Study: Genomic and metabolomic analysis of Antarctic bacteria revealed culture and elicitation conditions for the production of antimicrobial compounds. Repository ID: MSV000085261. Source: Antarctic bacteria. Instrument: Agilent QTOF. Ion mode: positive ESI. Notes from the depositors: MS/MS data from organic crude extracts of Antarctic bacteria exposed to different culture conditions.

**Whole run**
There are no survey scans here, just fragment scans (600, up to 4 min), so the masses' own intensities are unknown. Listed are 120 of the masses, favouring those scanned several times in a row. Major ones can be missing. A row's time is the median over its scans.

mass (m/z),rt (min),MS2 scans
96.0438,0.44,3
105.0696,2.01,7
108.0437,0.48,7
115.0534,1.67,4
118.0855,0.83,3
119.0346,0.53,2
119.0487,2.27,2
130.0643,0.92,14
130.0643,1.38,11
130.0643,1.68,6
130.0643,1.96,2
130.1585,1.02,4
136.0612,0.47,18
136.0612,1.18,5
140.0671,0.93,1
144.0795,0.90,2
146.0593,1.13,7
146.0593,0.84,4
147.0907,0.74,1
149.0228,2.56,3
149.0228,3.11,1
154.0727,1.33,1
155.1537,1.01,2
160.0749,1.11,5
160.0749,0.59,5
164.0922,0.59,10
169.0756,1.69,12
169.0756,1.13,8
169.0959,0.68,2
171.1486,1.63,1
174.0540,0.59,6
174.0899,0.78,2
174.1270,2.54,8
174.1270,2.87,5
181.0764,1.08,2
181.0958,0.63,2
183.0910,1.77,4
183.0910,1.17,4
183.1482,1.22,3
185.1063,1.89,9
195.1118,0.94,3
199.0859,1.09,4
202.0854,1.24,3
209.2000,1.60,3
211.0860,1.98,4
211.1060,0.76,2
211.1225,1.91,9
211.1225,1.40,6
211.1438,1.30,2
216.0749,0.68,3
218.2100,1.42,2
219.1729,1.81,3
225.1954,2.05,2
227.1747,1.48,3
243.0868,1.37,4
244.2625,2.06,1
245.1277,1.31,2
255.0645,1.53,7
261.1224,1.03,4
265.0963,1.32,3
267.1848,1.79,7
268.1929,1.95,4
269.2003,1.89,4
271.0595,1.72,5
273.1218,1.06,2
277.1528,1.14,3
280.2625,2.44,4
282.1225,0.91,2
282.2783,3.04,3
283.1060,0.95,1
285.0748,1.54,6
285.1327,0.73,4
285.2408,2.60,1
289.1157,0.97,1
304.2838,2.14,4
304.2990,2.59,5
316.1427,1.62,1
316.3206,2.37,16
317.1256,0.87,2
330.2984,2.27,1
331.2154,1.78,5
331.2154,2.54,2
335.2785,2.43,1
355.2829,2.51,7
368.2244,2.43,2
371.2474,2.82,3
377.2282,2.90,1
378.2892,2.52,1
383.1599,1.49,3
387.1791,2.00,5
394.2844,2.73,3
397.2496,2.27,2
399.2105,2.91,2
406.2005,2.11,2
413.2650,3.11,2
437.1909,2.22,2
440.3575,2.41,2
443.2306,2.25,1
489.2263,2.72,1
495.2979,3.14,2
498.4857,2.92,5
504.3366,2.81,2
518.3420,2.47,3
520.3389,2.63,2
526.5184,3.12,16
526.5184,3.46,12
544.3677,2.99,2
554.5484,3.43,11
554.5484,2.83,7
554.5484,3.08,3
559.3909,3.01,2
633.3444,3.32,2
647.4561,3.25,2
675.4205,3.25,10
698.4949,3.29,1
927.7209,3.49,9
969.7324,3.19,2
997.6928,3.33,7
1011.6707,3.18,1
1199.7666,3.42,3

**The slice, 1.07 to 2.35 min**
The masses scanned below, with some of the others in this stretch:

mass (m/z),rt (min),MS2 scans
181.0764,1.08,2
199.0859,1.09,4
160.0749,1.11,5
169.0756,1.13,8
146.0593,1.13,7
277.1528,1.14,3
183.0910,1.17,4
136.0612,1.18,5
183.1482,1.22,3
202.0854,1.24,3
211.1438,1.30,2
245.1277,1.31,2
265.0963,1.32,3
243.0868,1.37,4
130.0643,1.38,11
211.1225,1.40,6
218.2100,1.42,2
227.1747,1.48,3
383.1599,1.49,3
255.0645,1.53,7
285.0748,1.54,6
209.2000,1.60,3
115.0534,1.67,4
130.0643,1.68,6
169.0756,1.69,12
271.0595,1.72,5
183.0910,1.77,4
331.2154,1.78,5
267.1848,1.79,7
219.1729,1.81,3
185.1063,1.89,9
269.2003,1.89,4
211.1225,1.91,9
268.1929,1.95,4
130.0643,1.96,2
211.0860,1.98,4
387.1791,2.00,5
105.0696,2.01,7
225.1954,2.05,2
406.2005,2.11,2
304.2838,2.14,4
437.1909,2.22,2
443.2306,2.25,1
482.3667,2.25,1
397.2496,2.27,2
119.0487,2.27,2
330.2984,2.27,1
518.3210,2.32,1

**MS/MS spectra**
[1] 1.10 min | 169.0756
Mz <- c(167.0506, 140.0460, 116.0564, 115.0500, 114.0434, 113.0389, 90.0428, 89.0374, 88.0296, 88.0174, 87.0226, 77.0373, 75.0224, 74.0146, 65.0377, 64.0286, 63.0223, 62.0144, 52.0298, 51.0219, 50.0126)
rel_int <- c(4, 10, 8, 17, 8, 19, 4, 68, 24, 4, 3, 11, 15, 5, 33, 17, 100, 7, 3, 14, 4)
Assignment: [M+H]+ of C11H8N2; best candidate, uncertain: Norharman, c1ccc2c(c1)[nH]c1cnccc12.
Candidates for C11H8N2 [M+H]+, with the chance of each: Norharman, c1ccc2c(c1)[nH]c1cnccc12: 0.53; C1=Cc2c[nH]c3cccc(c23)C=N1: 0.04; other: 0.43
Annotated peaks: 51.0219: C4H3+; 63.0223: C5H3+; 65.0377: C5H5+; 77.0373: C6H5+; 89.0374: C7H5+; 113.0389: C9H5+

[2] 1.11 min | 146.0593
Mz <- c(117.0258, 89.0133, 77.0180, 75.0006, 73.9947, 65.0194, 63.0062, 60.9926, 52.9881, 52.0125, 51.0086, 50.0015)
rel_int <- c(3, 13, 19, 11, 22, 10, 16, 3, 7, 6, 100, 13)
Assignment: Ion formula probably C9H8NO+.
Annotated peaks: 50.0015: C3N+

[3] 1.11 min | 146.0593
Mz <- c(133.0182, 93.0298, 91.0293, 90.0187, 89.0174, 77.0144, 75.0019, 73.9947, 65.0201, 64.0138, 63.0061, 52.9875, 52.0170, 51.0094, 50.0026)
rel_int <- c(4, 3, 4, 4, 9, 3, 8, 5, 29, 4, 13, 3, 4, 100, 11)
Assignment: Ion formula probably C9H8NO+.
Annotated peaks: 50.0026: C3N+

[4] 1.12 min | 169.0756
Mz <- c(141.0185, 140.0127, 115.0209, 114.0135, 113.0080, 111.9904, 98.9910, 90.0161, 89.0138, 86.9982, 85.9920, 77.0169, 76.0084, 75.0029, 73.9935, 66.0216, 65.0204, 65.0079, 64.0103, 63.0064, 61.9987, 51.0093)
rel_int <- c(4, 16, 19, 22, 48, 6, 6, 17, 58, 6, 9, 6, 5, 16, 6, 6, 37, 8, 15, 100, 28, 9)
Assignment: The ion is C11H9N2+. This scan alone may not settle the call. Some main peaks are unassigned, so the spectrum may be mixed.

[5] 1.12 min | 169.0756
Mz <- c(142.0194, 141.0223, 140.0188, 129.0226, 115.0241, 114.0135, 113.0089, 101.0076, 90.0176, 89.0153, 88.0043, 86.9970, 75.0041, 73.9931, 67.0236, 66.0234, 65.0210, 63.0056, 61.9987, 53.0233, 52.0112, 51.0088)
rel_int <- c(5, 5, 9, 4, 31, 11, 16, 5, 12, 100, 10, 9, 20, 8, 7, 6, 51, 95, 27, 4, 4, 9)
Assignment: The ion is C11H9N2+. This scan alone may not settle the call. Some main peaks are unassigned, so the spectrum may be mixed.

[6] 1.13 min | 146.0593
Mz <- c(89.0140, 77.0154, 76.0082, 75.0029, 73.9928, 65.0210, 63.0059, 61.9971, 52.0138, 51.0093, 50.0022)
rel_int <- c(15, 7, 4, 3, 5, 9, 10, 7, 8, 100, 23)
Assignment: Ion formula probably C9H8NO+.
Annotated peaks: 50.0022: C3N+

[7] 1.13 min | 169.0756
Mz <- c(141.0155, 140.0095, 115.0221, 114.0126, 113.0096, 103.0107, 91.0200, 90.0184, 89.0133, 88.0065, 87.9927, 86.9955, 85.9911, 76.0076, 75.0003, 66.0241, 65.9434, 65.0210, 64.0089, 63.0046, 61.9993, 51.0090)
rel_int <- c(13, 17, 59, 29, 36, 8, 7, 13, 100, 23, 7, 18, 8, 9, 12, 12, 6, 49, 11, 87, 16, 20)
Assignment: The ion is C11H9N2+. This scan alone may not settle the call. Some main peaks are unassigned, so the spectrum may be mixed.

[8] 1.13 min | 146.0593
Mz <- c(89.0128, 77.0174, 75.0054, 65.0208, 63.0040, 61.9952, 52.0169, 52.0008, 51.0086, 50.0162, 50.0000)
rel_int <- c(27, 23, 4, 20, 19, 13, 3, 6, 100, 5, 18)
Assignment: Ion formula probably C9H8NO+. Some main peaks are unassigned, so the spectrum may be mixed.

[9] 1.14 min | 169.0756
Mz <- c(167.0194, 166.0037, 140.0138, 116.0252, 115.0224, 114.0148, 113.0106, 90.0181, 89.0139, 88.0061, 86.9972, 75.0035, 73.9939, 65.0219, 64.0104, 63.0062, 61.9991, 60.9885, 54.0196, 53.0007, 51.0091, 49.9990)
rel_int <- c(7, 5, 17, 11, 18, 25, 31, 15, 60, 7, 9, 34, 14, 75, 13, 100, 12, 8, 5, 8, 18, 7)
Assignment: The ion is C11H9N2+. This scan alone may not settle the call. Some main peaks are unassigned, so the spectrum may be mixed.

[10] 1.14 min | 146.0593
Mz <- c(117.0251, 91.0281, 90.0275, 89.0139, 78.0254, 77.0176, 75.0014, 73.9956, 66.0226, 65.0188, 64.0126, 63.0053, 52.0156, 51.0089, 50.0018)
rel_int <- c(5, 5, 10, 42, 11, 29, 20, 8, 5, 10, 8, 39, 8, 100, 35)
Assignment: Ion formula probably C9H8NO+. Some main peaks are unassigned, so the spectrum may be mixed.

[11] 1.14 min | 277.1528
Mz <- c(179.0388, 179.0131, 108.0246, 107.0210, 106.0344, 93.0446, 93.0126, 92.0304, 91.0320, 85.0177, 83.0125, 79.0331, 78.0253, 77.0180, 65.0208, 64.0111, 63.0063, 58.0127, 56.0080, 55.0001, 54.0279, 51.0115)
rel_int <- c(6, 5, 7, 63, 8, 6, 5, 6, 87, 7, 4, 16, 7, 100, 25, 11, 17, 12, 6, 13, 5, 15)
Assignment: The ion is C15H21N2O3+. This scan alone may not settle the call. Some main peaks are unassigned, so the spectrum may be mixed.

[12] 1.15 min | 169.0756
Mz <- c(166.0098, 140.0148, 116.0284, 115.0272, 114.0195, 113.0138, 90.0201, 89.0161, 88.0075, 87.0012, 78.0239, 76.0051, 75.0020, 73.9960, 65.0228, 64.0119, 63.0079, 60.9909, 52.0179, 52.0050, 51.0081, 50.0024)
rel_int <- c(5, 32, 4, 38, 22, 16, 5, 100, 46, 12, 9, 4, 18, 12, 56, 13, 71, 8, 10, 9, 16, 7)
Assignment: The ion is C11H9N2+. This scan alone may not settle the call. Some main peaks are unassigned, so the spectrum may be mixed.

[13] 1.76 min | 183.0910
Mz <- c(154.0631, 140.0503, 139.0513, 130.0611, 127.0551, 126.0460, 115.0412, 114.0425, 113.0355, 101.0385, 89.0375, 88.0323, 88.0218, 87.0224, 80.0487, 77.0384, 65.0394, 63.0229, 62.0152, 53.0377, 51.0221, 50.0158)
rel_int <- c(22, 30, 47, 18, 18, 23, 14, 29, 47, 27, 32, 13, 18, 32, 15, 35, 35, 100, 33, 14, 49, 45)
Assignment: C12H11N2+; most likely C12H10N2 as [M+H]+. No structure assigned.
Candidates for C12H10N2 [M+H]+, with the chance of each: 5,10-dihydrophenazine, c1ccc2c(c1)Nc1ccccc1N2: 0.07; 9H-carbazol-3-amine, Nc1ccc2[nH]c3ccccc3c2c1: 0.05; other: 0.88
Annotated peaks: 51.0221: C4H3+; 53.0377: C4H5+; 63.0229: C5H3+; 65.0394: C5H5+; 77.0384: C6H5+; 80.0487: C5H6N+; 89.0375: C7H5+; 101.0385: C8H5+; 127.0551: C10H7+; 140.0503: C10H6N+; 154.0631: C11H8N+

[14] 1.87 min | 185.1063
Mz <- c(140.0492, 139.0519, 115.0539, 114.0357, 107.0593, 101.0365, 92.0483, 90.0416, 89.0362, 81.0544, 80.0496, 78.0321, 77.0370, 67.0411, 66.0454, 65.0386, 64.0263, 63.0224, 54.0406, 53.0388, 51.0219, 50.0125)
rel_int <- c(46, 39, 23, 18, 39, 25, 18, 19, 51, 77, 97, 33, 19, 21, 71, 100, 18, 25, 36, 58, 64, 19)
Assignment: C12H13N2+; most likely C12H12N2 as [M+H]+. No structure assigned.
Annotated peaks: 51.0219: C4H3+; 53.0388: C4H5+; 63.0224: C5H3+; 65.0386: C5H5+; 77.0370: C6H5+; 78.0321: C5H4N+; 80.0496: C5H6N+; 92.0483: C6H6N+; 107.0593: C6H7N2+; 115.0539: C9H7+; 140.0492: C10H6N+

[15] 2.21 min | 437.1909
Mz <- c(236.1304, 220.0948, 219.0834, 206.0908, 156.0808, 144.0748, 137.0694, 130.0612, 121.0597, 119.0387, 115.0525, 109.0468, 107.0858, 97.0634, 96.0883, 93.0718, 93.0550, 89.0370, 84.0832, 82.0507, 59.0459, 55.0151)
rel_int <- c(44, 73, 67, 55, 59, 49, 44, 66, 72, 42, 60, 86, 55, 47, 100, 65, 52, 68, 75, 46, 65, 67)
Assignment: Ion formula probably C24H30NaO6+. This scan alone may not settle the call.

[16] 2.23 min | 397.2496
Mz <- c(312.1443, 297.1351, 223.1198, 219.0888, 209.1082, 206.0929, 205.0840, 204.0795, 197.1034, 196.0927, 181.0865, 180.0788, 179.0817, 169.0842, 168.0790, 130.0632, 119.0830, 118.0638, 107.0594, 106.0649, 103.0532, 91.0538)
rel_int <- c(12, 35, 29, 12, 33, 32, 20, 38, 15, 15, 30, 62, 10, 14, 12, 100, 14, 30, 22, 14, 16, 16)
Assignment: Low-mass fragments fit 106.0649 C7H8N+. Candidate ion formulas, none certain: C24H33N2O3+ 0.08.

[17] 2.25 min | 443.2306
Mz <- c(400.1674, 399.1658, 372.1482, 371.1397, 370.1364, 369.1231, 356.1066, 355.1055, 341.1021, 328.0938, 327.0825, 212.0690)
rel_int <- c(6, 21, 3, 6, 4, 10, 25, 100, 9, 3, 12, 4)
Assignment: Ion formula probably C28H31N2O3+. Some main peaks are unassigned, so the spectrum may be mixed.

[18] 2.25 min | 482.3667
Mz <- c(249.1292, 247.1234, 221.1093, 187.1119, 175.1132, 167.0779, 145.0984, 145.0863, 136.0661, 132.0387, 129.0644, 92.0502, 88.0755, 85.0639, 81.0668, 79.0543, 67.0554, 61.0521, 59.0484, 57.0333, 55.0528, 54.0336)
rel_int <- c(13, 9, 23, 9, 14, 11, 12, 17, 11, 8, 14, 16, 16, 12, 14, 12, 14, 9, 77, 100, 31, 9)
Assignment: Low-mass fragments fit 88.0755 C4H10NO+, 79.0543 C6H7+, 67.0554 C5H7+, 59.0484 C3H7O+, 57.0333 C3H5O+, 55.0528 C4H7+, 54.0336 C3H4N+.

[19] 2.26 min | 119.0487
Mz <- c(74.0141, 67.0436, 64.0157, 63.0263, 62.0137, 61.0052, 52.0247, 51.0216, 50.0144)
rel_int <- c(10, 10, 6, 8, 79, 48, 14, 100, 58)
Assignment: C8H7O+; most likely C8H6O as [M+H]+. No structure assigned.
Annotated peaks: 51.0216: C4H3+

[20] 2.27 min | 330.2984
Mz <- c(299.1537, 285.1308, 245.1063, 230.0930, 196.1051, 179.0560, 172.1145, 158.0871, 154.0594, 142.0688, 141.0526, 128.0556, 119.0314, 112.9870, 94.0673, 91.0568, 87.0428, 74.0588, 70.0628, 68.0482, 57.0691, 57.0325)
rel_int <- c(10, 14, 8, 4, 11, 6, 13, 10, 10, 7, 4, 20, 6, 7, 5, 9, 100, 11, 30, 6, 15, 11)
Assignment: Ion formula probably C19H40NO3+.
Annotated peaks: 57.0325: C3H5O+; 57.0691: C4H9+; 68.0482: C4H6N+; 74.0588: C3H8NO+; 87.0428: C4H7O2+

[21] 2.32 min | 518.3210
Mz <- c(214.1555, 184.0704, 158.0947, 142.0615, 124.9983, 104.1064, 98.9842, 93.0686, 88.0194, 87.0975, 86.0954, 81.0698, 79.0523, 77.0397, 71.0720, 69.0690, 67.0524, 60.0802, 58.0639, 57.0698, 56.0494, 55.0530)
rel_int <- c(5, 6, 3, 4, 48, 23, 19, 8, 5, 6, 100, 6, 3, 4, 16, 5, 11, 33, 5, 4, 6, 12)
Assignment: The ion is C26H49NO7P+.
Annotated peaks: 55.0530: C4H7+; 56.0494: C3H6N+; 58.0639: C3H8N+; 60.0802: C3H10N+; 67.0524: C5H7+; 69.0690: C5H9+; 81.0698: C6H9+; 86.0954: C5H12N+; 93.0686: C7H9+; 98.9842: H4O4P+; 104.1064: C5H14NO+; 124.9983: C2H6O4P+

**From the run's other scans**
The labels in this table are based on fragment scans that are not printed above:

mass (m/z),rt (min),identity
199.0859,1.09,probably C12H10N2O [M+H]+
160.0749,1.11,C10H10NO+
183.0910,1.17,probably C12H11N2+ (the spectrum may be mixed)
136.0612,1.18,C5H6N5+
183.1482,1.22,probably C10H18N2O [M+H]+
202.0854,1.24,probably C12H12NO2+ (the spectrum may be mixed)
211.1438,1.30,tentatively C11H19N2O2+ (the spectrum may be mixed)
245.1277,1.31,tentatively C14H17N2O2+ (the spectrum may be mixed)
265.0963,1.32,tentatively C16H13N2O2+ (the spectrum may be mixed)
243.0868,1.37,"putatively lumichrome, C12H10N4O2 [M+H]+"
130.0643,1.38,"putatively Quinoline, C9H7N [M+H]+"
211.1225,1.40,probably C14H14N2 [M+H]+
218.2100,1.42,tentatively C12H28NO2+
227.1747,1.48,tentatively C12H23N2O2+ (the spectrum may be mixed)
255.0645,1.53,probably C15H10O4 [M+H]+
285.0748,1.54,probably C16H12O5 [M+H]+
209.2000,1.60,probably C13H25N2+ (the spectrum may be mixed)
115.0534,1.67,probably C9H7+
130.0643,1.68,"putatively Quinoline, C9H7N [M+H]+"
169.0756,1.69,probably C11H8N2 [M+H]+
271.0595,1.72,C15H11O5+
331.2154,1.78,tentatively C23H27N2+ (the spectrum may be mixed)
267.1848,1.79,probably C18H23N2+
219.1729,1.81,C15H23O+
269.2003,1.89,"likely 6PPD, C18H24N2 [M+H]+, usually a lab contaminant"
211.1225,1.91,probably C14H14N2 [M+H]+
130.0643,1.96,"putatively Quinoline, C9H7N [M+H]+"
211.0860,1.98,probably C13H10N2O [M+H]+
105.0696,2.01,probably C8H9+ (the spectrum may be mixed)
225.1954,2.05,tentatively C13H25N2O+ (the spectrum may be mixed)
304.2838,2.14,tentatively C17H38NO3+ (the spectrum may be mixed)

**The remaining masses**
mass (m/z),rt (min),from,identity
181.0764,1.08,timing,probably [M+H-H2O]+ of the molecule that gives 199.0859 (C12H10N2O)
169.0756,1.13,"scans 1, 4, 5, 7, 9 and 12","tentatively Norharman, C11H8N2 [M+H]+"
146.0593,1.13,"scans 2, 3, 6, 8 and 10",tentatively C9H8NO+
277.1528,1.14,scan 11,probably C15H21N2O3+ (the spectrum may be mixed)
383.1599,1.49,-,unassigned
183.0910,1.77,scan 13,probably C12H10N2 [M+H]+
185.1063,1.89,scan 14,probably C12H12N2 [M+H]+
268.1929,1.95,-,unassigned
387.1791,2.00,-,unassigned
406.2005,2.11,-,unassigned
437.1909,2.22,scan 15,tentatively C24H30NaO6+
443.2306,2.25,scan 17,tentatively C28H31N2O3+ (the spectrum may be mixed)
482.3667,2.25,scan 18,unassigned
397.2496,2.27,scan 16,unassigned
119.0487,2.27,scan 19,probably C8H6O [M+H]+
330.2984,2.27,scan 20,tentatively C19H40NO3+
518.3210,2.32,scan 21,C26H49NO7P+

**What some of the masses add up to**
- At 1.09 min, 2 masses probably come from one molecule, C12H10N2O: 199.0859 [M+H]+ and 181.0764 [M+H-H2O]+.